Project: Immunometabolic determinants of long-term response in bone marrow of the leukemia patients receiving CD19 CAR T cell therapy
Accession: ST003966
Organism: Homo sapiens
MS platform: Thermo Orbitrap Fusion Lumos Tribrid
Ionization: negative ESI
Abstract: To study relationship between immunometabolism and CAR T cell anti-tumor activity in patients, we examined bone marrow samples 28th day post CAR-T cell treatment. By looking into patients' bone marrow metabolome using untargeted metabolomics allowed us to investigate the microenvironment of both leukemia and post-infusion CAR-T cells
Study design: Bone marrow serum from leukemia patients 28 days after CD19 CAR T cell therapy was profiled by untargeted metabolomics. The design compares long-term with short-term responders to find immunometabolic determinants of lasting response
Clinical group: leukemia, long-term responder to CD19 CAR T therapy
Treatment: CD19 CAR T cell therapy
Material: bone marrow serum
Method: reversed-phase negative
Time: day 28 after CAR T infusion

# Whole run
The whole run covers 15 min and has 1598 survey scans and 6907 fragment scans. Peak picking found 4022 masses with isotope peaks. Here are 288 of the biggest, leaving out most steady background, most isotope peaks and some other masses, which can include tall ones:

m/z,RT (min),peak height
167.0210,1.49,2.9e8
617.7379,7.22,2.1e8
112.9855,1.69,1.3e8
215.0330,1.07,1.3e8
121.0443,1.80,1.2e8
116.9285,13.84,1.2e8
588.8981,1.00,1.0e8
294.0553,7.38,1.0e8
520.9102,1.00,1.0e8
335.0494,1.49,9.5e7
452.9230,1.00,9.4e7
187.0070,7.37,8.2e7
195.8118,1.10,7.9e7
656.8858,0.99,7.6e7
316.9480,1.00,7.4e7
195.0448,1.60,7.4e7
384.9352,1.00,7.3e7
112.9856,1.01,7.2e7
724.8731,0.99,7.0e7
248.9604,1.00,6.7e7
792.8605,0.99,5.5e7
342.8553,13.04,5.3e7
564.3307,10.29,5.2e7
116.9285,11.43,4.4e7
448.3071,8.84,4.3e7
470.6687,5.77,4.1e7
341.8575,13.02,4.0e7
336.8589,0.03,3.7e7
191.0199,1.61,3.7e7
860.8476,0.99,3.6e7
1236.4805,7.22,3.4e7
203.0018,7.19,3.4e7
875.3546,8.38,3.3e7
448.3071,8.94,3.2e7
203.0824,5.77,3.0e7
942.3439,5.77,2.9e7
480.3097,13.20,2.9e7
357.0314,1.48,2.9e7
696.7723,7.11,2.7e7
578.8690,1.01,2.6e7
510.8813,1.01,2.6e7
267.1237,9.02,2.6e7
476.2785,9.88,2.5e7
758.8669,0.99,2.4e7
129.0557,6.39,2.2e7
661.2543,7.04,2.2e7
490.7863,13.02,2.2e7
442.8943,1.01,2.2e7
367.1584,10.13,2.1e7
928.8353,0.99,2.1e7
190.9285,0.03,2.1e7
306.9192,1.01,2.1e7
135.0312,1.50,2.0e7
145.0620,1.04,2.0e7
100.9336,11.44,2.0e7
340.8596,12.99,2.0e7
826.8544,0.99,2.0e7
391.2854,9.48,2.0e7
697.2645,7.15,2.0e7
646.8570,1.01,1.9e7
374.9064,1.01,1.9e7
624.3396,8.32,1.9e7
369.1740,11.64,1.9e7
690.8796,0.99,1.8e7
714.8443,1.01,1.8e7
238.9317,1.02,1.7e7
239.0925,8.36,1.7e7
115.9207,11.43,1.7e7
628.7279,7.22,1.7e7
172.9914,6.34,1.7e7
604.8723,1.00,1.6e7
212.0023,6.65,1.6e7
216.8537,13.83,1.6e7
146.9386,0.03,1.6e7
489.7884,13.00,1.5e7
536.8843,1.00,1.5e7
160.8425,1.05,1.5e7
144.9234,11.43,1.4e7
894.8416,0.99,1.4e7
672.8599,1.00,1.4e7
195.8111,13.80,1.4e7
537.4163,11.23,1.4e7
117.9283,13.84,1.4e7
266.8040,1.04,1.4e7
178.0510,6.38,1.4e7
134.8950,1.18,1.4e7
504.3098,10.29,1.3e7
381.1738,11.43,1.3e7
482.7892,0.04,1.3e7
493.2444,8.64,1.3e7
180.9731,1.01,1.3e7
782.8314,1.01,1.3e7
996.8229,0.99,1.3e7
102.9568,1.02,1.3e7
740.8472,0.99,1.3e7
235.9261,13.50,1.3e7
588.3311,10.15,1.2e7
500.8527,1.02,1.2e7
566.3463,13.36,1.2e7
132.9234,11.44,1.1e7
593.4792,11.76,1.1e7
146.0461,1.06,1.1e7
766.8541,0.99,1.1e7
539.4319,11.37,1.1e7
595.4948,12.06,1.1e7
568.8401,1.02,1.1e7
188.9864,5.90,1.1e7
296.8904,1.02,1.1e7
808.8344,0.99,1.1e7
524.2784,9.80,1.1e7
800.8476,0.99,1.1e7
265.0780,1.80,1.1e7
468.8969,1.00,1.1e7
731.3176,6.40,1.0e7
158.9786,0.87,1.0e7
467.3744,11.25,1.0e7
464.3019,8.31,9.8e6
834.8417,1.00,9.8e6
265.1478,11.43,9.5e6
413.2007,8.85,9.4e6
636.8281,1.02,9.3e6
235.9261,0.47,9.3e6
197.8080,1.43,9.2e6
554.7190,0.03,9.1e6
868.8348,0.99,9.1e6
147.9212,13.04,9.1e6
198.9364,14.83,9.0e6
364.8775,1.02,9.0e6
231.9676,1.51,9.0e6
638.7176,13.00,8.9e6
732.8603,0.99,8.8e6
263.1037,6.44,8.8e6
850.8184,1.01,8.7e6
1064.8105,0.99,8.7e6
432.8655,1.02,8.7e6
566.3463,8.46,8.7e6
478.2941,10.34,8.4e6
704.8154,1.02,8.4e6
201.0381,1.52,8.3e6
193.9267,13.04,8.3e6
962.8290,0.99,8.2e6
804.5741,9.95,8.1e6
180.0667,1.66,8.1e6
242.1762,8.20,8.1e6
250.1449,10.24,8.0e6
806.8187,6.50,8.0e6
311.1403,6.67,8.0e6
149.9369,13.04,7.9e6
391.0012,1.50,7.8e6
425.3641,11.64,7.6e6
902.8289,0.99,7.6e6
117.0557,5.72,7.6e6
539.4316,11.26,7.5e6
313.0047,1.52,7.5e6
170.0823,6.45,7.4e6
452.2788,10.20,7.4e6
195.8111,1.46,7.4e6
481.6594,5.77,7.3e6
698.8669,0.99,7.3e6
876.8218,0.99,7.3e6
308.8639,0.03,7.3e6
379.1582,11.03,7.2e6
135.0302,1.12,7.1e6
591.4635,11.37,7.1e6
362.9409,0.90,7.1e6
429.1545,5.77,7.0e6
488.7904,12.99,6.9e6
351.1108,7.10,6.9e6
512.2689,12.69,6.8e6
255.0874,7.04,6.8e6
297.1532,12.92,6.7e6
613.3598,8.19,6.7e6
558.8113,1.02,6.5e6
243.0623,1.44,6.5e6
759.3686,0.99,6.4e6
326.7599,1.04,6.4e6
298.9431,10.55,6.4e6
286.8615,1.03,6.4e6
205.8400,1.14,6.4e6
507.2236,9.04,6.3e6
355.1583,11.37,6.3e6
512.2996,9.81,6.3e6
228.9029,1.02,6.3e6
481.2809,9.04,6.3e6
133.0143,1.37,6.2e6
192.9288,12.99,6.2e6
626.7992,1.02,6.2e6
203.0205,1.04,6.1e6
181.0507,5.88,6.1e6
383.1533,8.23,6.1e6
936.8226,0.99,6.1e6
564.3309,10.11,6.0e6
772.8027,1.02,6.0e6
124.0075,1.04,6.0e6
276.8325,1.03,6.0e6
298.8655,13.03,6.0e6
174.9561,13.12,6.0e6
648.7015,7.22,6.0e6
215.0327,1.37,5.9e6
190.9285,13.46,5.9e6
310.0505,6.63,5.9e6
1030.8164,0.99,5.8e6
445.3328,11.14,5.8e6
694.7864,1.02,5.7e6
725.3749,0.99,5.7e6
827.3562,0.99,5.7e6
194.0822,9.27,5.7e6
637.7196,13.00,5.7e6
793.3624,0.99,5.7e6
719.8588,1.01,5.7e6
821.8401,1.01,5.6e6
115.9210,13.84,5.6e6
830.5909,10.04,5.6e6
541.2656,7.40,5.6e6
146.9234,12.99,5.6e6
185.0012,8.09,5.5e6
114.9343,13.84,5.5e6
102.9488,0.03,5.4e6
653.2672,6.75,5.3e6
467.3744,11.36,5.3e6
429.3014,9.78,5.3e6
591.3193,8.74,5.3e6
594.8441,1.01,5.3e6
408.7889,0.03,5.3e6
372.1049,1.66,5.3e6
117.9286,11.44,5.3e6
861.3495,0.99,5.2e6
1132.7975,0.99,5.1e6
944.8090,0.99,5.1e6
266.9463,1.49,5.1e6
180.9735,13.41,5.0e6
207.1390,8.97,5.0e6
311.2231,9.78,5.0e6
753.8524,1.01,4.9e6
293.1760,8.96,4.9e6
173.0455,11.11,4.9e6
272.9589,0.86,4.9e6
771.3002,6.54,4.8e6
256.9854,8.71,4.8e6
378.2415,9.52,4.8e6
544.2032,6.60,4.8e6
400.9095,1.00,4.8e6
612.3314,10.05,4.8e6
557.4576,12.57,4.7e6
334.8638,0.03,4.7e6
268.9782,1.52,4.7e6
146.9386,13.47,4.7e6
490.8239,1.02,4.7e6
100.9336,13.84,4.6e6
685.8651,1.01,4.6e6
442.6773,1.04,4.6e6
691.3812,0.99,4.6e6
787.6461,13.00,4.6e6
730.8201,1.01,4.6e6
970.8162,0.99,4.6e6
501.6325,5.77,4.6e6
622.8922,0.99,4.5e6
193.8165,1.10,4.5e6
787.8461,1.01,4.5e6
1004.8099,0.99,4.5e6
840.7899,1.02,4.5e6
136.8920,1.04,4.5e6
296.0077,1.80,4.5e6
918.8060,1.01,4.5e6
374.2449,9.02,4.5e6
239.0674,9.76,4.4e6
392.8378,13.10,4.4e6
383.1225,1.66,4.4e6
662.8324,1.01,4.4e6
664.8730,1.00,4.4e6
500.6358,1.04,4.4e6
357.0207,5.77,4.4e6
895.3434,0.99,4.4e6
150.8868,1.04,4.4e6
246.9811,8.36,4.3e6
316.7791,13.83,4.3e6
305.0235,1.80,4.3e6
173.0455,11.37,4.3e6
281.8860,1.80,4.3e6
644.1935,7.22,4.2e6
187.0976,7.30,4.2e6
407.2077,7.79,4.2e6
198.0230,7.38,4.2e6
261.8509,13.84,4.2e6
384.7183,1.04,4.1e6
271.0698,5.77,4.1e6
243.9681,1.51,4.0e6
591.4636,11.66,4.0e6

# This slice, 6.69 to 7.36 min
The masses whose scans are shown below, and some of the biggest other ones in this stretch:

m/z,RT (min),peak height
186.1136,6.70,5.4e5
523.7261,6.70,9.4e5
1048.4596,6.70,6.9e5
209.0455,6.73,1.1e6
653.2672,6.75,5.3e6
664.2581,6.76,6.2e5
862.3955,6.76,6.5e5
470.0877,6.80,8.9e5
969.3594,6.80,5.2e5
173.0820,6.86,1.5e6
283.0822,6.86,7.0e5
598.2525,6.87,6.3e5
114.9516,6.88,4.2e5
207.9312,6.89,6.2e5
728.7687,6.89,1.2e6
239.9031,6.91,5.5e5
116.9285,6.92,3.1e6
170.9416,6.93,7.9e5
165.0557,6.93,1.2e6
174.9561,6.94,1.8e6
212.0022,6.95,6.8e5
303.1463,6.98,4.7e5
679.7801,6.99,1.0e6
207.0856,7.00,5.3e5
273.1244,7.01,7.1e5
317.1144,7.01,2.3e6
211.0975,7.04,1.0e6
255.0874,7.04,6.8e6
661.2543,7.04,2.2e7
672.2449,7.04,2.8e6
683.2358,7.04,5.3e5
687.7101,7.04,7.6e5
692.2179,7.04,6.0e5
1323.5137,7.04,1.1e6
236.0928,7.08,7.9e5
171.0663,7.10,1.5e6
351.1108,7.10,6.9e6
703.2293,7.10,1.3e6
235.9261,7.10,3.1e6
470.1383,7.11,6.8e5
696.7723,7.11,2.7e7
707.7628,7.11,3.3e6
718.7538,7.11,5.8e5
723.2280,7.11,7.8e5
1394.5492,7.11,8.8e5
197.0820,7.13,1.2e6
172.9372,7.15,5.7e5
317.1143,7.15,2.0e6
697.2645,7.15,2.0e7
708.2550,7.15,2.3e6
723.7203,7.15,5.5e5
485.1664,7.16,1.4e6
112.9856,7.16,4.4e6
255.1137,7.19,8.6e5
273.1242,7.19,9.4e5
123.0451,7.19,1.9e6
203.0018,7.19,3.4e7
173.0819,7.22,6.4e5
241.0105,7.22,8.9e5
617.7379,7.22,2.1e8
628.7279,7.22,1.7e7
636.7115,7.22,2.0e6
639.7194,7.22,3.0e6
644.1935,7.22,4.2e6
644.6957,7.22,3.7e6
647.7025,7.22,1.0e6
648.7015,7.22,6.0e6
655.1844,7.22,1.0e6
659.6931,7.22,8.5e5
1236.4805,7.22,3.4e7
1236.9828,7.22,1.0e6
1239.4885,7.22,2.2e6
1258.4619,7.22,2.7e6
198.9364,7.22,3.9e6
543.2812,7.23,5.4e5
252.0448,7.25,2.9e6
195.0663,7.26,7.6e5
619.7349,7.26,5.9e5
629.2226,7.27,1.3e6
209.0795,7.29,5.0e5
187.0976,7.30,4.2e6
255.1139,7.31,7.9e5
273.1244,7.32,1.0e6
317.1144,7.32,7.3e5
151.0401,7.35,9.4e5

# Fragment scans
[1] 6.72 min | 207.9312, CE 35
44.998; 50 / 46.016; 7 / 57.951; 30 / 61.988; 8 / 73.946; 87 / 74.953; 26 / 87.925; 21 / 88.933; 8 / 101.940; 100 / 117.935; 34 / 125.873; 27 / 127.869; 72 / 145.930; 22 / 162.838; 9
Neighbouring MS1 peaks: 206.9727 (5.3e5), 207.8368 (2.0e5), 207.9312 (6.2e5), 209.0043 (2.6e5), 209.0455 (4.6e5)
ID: Likely inorganic or metal-containing ion. Confidence 0.80.

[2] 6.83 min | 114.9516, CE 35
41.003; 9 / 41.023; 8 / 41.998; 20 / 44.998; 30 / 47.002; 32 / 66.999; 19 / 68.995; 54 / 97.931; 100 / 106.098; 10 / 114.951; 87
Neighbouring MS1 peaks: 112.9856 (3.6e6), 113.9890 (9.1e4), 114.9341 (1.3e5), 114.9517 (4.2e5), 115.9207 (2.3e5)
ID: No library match. No formula scored well.

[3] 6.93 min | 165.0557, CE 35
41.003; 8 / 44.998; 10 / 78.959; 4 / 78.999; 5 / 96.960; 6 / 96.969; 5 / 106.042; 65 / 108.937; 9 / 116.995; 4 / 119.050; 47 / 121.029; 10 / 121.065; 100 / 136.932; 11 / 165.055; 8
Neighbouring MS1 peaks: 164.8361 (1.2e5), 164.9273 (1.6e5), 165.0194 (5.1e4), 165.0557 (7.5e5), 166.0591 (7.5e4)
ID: Putatively 3-(3-Hydroxyphenyl)propionic acid (C9H10O3, [M-H]-): O=C(O)CCc1cccc(O)c1. Belongs to Phenylpropanoic acids.
Peaks:
- 165.055 = C9H9O3- precursor
- 121.065 = C8H9O- loss of CO2
- 121.029 = C7H5O2- loss of C2H4O
- 119.050 = C8H7O- loss of CH2O2
- 106.042 = C7H6O-•
- 44.998 = CHO2-
- 41.003 = C2HO-

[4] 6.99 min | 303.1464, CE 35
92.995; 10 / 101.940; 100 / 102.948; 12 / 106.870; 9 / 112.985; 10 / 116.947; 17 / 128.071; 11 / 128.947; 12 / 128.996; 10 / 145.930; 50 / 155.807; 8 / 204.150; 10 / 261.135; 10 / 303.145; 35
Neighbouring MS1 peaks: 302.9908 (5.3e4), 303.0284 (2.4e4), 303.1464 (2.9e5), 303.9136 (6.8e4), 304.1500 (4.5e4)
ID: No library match. No formula scored well.

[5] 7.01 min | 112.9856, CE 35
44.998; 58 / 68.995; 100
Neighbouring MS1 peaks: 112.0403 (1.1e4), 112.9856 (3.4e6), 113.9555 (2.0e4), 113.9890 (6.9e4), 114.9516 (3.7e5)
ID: Likely Trifluoroacetic acid, O=C(O)C(F)(F)F (C2HF3O2, [M-H]-). Confidence 0.81. Class: Carboxylic acids and derivatives.
Peaks:
- 68.995 = CF3- loss of CO2
Chance of each structure for C2HF3O2 [M-H]-:
- Trifluoroacetic acid, O=C(O)C(F)(F)F, p=0.81
- something else, p=0.19

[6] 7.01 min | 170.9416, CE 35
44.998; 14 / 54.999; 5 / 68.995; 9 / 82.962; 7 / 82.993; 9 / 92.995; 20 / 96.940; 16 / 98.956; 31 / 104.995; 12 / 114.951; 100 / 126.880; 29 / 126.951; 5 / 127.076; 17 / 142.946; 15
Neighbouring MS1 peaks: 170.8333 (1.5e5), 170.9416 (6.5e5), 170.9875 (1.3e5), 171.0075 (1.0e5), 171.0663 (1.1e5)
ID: Likely inorganic or metal-containing ion. A better scan would help confirm this. Confidence 0.78. The spectrum may be mixed.

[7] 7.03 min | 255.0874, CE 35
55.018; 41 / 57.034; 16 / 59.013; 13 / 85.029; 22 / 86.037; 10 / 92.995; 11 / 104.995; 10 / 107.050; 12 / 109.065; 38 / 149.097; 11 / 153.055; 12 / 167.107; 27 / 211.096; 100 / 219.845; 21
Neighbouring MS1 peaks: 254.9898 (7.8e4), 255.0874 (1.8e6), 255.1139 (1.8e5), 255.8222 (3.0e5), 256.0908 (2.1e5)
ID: Likely formula C12H16O6 ([M-H]-, ion C12H15O6-). Confidence 0.98.
Peaks:
- 211.096 = C11H15O4- loss of CO2
- 167.107 = C10H15O2- loss of C2O4
- 153.055 = C8H9O3-
- 149.097 = C10H13O-
- 109.065 = C7H9O-
- 107.050 = C7H7O-
- 85.029 = C4H5O2-
- 59.013 = C2H3O2-
- 57.034 = C3H5O-
- 55.018 = C3H3O-
Chance of each structure for C12H16O6 [M-H]-:
- CCC(O)c1oc(CCC(=O)O)c(C(=O)O)c1C, p=0.08
- Paralactonic acid D, CC1C=C(CCC(=O)O)C(=O)OC1CCC(=O)O, p=0.04
- Threo-Telfairic acid, CCC(=CC=CC(C(=O)O)C(C)C(=O)O)C(=O)O, p=0.04
- something else, p=0.84

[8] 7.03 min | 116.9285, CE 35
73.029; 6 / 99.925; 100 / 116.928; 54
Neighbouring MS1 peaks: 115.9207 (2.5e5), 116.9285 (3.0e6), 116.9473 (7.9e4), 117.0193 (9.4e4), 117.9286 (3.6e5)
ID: Likely inorganic or metal-containing ion. A better scan would help confirm this. Confidence 0.78.

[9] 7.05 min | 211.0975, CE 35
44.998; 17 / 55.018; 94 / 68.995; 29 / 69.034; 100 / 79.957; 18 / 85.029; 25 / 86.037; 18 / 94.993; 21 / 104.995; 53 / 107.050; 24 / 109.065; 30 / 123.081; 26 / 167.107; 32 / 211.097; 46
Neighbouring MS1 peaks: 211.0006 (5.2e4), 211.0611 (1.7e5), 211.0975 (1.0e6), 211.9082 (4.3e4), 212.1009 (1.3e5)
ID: The ion is C11H15O4-. Confidence 0.96.
Peaks:
- 211.097 = C11H15O4- precursor
- 167.107 = C10H15O2- loss of CO2
- 123.081 = C8H11O- loss of C3H4O3
- 109.065 = C7H9O-
- 107.050 = C7H7O-
- 85.029 = C4H5O2-
- 69.034 = C4H5O-
- 55.018 = C3H3O-
- 44.998 = CHO2-
Chance of each structure for C11H16O4 [M-H]-:
- Methylenolactocin, C=C1C(=O)OC(CCCCC)C1C(=O)O, p=0.34
- Communiol H, CCC(O)C1CC(CC=CC=O)C(=O)O1, p=0.26
- 5-(3',4'-Dihydroxybutylidene)-3-propylfuran-2(5H)-one, CCCC1=CC(=CCC(O)CO)OC1=O, p=0.05
- something else, p=0.35

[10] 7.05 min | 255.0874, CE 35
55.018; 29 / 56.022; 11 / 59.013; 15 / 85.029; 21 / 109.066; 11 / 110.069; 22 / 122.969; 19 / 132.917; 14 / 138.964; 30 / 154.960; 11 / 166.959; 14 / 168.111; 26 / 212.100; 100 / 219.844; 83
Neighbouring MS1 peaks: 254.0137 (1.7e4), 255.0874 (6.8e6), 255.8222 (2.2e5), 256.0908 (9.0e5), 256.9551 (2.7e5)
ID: The ion is C12H15O6-. A better scan would help confirm this. Much of the strong signal is not assigned to this ion.

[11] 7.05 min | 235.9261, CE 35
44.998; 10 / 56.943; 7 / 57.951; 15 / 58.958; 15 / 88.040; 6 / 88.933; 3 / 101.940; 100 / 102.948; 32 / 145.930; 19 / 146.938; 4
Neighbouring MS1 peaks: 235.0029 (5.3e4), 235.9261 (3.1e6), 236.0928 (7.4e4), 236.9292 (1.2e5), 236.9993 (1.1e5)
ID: Likely inorganic or metal-containing ion. Confidence 0.80.

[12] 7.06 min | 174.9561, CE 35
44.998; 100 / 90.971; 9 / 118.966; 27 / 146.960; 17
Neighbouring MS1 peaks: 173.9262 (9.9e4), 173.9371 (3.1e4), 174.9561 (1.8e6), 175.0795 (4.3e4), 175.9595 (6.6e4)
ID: Likely inorganic or metal-containing ion. Confidence 0.80.

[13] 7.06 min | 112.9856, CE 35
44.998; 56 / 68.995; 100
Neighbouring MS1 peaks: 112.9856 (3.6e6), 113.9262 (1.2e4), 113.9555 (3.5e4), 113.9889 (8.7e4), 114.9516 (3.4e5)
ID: Likely Trifluoroacetic acid, O=C(O)C(F)(F)F (C2HF3O2, [M-H]-). Confidence 0.81. Class: Carboxylic acids and derivatives.
Peaks:
- 68.995 = CF3- loss of CO2
Chance of each structure for C2HF3O2 [M-H]-:
- Trifluoroacetic acid, O=C(O)C(F)(F)F, p=0.81
- something else, p=0.19

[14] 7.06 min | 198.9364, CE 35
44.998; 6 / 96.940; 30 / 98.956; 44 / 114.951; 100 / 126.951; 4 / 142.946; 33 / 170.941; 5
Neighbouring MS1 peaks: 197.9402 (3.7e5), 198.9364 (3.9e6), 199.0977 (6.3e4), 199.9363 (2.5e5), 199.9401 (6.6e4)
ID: Likely inorganic or metal-containing ion. Confidence 0.80.

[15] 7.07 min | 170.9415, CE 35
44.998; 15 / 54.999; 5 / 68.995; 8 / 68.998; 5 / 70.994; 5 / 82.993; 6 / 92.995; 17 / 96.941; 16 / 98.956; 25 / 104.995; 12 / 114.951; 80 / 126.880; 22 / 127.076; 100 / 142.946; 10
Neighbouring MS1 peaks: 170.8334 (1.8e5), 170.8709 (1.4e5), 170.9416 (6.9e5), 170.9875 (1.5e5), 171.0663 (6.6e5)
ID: Likely inorganic or metal-containing ion. A better scan would help confirm this. Confidence 0.78. The spectrum may be mixed.

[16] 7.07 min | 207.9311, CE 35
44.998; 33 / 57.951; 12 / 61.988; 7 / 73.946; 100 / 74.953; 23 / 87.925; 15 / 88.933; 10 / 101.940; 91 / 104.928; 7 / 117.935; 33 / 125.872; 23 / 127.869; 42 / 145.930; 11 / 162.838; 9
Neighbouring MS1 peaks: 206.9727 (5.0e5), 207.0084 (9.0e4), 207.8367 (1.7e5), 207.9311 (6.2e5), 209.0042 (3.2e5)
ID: Likely inorganic or metal-containing ion. Confidence 0.80.

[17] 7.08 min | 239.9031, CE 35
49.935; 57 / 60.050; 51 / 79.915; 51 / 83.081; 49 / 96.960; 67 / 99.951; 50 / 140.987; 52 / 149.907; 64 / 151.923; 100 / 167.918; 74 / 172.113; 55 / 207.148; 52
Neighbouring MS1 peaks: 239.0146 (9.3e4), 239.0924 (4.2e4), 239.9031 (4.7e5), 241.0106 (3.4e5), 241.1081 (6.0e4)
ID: Likely inorganic or metal-containing ion. Confidence 0.65.

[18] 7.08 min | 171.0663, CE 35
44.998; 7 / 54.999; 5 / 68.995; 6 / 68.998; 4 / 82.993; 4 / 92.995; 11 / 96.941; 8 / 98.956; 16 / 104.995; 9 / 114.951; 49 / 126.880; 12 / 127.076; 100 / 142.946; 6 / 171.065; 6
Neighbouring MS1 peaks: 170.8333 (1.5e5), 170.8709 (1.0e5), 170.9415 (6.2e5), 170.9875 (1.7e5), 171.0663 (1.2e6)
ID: Likely formula C8H12O4 ([M-H]-, ion C8H11O4-). Confidence 0.98.
Peaks:
- 171.065 = C8H11O4- precursor
- 127.076 = C7H11O2- loss of CO2
- 68.998 = C3HO2-
- 44.998 = CHO2-
Chance of each structure for C8H12O4 [M-H]-:
- cyclohexane-1,1-dicarboxylic acid, O=C(O)C1(C(=O)O)CCCCC1, p=0.05
- 2-methylcyclopentane-1,1-dicarboxylic acid, CC1CCCC1(C(=O)O)C(=O)O, p=0.04
- 3,4,4-trimethylpent-2-enedioic acid, CC(=CC(=O)O)C(C)(C)C(=O)O, p=0.03
- 1,3-Cyclohexanedicarboxylic acid, O=C(O)C1CCCC(C(=O)O)C1, p=0.03
- something else, p=0.85

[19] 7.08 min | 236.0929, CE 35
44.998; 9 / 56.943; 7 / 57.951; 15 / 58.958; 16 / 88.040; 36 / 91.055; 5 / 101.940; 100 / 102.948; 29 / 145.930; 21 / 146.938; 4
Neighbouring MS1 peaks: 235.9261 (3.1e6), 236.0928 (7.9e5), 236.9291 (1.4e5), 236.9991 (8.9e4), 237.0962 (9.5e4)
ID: Likely formula C12H15NO4 ([M-H]-, ion C12H14NO4-). Much of the strong signal is not assigned to this ion. The spectrum may be mixed.

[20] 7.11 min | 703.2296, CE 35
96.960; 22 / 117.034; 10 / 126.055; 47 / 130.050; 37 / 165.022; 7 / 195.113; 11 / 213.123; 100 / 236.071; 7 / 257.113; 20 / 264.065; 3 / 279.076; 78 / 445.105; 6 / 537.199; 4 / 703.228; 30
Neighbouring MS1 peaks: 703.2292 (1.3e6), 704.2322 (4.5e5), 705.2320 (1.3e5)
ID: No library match. No formula scored well.

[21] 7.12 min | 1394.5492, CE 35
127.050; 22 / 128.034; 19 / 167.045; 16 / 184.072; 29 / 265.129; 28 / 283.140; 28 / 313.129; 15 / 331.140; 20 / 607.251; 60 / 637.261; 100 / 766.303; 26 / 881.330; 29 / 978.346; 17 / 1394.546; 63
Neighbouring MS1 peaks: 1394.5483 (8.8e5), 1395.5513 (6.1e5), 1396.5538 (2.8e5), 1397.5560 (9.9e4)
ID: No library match. No formula scored well.

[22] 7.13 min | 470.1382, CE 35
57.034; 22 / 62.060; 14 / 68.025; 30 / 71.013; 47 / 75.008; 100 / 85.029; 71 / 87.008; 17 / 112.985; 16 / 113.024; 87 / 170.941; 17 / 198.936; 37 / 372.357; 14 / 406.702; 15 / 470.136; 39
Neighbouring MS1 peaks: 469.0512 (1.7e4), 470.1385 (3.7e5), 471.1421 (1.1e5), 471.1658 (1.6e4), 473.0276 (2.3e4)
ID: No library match. No formula scored well.

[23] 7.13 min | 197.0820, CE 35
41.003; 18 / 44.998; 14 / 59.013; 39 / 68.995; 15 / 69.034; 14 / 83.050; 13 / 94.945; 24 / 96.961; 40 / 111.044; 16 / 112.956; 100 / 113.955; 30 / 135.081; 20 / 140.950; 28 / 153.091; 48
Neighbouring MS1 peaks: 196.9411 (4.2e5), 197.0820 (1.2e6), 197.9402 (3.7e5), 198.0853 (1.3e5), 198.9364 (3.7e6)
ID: Likely formula C10H14O4 ([M-H]-, ion C10H13O4-). Much of the strong signal is not assigned to this ion.

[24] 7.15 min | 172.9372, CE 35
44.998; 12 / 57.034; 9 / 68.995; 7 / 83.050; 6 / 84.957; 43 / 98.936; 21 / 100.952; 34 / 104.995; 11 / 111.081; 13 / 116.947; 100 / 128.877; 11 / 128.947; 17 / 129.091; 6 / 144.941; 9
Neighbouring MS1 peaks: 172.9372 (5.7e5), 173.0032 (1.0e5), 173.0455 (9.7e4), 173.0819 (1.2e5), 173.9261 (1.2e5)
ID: Likely inorganic or metal-containing ion. Confidence 0.80.

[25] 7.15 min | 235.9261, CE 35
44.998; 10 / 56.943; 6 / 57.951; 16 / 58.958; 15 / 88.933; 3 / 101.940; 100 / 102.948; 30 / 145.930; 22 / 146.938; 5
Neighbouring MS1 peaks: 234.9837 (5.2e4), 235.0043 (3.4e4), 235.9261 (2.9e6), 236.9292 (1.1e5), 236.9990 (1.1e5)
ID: Likely inorganic or metal-containing ion. Confidence 0.80.

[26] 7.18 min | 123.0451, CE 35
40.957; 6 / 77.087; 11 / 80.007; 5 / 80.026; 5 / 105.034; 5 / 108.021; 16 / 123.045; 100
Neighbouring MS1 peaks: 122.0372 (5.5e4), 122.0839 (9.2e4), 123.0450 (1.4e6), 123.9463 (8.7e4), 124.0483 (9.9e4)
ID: [M-H]- of C7H8O2; best candidate, uncertain: 4-Methylcatechol, Cc1ccc(O)c(O)c1. Confidence 0.52.
Peaks:
- 123.045 = C7H7O2- precursor
- 108.021 = C6H4O2-•
- 105.034 = C7H5O- loss of H2O
- 80.026 = C5H4O-•
Chance of each structure for C7H8O2 [M-H]-:
- 4-Methylcatechol, Cc1ccc(O)c(O)c1, p=0.52
- 4-methylbenzene-1,3-diol, Cc1ccc(O)cc1O, p=0.03
- something else, p=0.45

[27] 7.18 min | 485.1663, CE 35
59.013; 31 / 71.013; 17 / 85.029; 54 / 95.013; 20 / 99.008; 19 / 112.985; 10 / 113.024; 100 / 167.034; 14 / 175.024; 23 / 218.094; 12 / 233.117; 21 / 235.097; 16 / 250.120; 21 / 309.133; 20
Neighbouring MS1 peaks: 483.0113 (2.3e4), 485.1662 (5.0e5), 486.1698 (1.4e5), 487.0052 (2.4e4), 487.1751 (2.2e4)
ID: The ion is C22H29O12-. Confidence 1.00.
Peaks:
- 309.133 = C16H21O6-
- 250.120 = C14H18O4-•
- 235.097 = C13H15O4-
- 233.117 = C14H17O3-
- 218.094 = C13H14O3-•
- 175.024 = C6H7O6-
- 167.034 = C8H7O4-
- 113.024 = C5H5O3-
- 99.008 = C4H3O3-
- 95.013 = C5H3O2-
- 85.029 = C4H5O2-
- 71.013 = C3H3O2-
- 59.013 = C2H3O2-

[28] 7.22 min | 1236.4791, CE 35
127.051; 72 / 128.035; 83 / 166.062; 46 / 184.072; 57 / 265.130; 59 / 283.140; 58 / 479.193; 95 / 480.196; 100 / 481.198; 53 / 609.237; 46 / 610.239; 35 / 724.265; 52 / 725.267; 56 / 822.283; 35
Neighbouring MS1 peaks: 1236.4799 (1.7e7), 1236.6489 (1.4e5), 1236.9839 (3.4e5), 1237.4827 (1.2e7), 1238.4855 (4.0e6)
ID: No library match. No formula scored well.

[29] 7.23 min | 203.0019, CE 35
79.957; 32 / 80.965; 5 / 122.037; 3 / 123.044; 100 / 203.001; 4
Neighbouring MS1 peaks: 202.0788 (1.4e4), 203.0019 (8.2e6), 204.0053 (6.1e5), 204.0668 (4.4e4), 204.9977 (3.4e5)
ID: Likely formula C7H8O5S ([M-H]-, ion C7H7O5S-). Confidence 1.00. Class: Organic sulfuric acids and derivatives.
Peaks:
- 203.001 = C7H7O5S- precursor
- 123.044 = C7H7O2- loss of SO3
- 80.965 = HO3S-

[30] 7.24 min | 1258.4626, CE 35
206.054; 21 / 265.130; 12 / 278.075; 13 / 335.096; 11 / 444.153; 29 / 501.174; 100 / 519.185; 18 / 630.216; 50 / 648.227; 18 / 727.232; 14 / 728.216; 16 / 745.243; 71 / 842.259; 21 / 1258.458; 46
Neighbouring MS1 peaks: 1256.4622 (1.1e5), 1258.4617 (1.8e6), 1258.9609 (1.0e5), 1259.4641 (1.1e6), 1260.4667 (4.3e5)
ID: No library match. No formula scored well.

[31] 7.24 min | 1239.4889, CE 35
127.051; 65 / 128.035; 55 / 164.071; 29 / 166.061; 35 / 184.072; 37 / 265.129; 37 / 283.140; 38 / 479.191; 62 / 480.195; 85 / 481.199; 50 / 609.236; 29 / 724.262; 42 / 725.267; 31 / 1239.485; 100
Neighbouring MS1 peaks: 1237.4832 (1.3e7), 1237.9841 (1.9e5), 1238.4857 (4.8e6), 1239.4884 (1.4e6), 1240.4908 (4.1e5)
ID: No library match. No formula scored well.

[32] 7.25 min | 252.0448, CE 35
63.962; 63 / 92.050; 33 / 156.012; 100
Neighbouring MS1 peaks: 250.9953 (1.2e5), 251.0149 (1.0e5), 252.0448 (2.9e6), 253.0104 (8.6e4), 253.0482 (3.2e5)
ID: Likely formula C10H11N3O3S ([M-H]-, ion C10H10N3O3S-). Confidence 1.00. Class: Benzene and substituted derivatives.
Peaks:
- 156.012 = C6H6NO2S- loss of C4H4N2O
- 92.050 = C6H6N-

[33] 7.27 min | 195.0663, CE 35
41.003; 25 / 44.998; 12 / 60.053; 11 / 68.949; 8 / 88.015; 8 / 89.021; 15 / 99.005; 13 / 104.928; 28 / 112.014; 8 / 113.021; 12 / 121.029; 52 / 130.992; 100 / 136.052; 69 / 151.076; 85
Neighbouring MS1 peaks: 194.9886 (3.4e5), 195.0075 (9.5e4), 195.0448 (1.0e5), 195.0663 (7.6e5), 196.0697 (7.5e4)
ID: The ion is C10H11O4-. Confidence 0.99. Class: Benzene and substituted derivatives.
Peaks:
- 151.076 = C9H11O2- loss of CO2
- 136.052 = C8H8O2-•
- 121.029 = C7H5O2- loss of C3H6O2
- 44.998 = CHO2-
- 41.003 = C2HO-

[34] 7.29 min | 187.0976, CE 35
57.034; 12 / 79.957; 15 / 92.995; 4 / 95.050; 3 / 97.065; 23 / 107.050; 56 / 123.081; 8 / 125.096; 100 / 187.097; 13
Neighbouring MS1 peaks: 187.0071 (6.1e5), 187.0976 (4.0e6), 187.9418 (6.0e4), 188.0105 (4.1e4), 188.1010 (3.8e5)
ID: Tentative: Azelaic acid (C9H16O4, [M-H]-), O=C(O)CCCCCCCC(=O)O, or a close isomer. In shorthand, FA 9:1;O2. Alternative with the same formula: Aspinonene (CC(O)C=CC(O)(CO)C1OC1C). (Lipids and lipid-like molecules > Fatty Acyls).
Peaks:
- 187.097 = C9H15O4- precursor
- 125.096 = C8H13O- loss of CH2O3
- 123.081 = C8H11O- loss of CH2O2 + H2O
- 97.065 = C6H9O- loss of C3H6O3
- 95.050 = C6H7O- loss of C3H8O3
- 57.034 = C3H5O-

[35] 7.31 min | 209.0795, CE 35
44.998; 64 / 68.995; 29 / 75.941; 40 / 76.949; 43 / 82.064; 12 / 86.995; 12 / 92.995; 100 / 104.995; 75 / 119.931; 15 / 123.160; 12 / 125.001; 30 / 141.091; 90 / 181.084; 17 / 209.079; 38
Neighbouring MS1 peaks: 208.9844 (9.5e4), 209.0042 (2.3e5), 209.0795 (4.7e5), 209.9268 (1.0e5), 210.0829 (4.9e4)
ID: Comes out with scan 34, and the two masses fit one molecule, C9H16O4, as [M-H]- there and [M+Na-2H]- here. That would make the ion C9H14NaO4-.
Peaks:
- 209.079 = C9H14NaO4- precursor
- 181.084 = C8H14NaO3- loss of CO
- 141.091 = C8H13O2- loss of CHNaO2
- 104.995 = C4H2NaO2-
- 92.995 = C3H2NaO2-
- 68.995 = CH2NaO2-
- 44.998 = CHO2-

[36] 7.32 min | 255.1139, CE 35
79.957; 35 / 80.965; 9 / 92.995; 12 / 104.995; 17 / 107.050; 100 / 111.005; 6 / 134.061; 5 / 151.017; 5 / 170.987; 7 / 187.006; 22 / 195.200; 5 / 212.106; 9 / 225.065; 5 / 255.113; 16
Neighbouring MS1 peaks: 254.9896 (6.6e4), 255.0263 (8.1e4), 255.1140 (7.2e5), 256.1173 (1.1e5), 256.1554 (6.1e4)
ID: Likely formula C15H16N2O2 ([M-H]-, ion C15H15N2O2-). Confidence 0.74.
Peaks:
- 255.113 = C15H15N2O2- precursor
- 225.065 = C13H9N2O2- loss of C2H6
- 212.106 = C14H14NO- loss of HNCO
- 134.061 = C8H8NO-
- 107.050 = C7H7O-

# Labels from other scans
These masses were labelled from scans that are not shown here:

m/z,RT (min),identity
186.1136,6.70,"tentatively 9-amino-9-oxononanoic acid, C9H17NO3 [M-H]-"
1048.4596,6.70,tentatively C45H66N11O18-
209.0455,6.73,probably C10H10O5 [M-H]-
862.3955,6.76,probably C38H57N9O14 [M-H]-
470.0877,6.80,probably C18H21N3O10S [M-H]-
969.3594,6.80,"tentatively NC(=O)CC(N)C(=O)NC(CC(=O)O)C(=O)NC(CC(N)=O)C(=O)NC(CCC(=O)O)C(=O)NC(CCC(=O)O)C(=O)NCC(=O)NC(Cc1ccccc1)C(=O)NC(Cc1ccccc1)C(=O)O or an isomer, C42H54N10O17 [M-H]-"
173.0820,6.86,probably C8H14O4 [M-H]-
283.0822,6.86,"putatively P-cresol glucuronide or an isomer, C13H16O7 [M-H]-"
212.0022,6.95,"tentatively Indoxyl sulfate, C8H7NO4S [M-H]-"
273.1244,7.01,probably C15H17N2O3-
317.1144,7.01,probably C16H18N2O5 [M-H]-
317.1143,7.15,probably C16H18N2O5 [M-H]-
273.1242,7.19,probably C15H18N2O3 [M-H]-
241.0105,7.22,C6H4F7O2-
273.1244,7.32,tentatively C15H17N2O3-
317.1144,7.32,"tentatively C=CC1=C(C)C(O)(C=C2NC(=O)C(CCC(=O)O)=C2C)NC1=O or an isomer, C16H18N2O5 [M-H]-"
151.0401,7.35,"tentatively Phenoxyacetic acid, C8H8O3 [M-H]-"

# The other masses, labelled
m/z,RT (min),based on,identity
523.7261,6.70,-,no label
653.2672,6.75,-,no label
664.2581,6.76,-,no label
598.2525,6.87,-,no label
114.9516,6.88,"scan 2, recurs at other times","no label (perhaps background, or a peak's tail)"
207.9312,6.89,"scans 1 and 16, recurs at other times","probably an inorganic or metal-containing ion (perhaps background, or a peak's tail)"
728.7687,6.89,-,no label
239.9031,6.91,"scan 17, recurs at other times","probably an inorganic or metal-containing ion (perhaps background, or a peak's tail)"
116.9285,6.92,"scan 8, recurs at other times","probably an inorganic or metal-containing ion (perhaps background, or a peak's tail)"
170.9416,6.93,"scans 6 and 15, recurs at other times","probably an inorganic or metal-containing ion (perhaps background, or a peak's tail)"
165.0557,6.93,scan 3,"putatively 3-(3-Hydroxyphenyl)propionic acid, C9H10O3 [M-H]-"
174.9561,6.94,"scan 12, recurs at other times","probably an inorganic or metal-containing ion (perhaps background, or a peak's tail)"
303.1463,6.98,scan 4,no label
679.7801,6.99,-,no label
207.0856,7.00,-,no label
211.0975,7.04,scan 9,C11H15O4-
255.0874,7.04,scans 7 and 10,probably C12H16O6 [M-H]-
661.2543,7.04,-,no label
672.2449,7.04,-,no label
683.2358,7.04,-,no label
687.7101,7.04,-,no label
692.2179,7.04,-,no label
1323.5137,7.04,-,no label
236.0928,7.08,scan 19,probably C12H15NO4 [M-H]- (the spectrum may be mixed)
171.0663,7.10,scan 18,probably C8H12O4 [M-H]-
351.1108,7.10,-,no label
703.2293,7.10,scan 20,no label
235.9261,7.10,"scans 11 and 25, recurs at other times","probably an inorganic or metal-containing ion (perhaps background, or a peak's tail)"
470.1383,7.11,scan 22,no label
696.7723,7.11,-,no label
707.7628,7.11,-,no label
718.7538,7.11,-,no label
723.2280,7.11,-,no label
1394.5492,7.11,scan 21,no label
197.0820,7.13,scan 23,probably C10H14O4 [M-H]- (the spectrum may be mixed)
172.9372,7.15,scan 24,probably an inorganic or metal-containing ion
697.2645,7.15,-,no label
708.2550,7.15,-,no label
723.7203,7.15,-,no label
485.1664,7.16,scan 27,C22H29O12-
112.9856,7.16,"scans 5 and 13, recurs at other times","likely Trifluoroacetic acid, C2HF3O2 [M-H]-, usually a lab contaminant (perhaps background, or a peak's tail)"
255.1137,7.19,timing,probably [M-H-H2O]- of the molecule that gives 273.1242 (C15H18N2O3)
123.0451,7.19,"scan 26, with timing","tentatively 4-Methylcatechol, C7H8O2 [M-H]-, though it may just be an in-source fragment of the molecule that gives 203.0018 (C7H8O5S)"
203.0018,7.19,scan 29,probably C7H8O5S [M-H]-
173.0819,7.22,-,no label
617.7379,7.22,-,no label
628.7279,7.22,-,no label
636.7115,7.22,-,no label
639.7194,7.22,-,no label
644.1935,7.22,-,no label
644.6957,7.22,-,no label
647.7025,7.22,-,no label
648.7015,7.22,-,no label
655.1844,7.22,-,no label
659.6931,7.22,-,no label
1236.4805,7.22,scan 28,no label
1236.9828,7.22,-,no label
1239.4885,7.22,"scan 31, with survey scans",probably an isotope peak of 1236.4805
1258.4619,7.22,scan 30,no label
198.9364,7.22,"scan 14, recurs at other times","probably an inorganic or metal-containing ion (perhaps background, or a peak's tail)"
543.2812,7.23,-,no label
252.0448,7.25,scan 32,probably C10H11N3O3S [M-H]-
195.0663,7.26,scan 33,C10H11O4-
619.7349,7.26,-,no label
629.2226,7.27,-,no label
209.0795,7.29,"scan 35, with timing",probably [M+Na-2H]- of the molecule that gives 187.0976 (tentatively Azelaic acid or an isomer)
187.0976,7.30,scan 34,"tentatively Azelaic acid or an isomer, C9H16O4 [M-H]-"
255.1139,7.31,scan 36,probably C15H16N2O2 [M-H]-

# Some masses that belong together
- At 7.19 min, 2 masses probably come from one molecule, C15H18N2O3: 273.1242 [M-H]- and 255.1137 [M-H-H2O]-.
- At 7.30 min, 2 masses probably come from one molecule, tentatively Azelaic acid or an isomer (C9H16O4): 187.0976 [M-H]- and 209.0795 [M+Na-2H]-.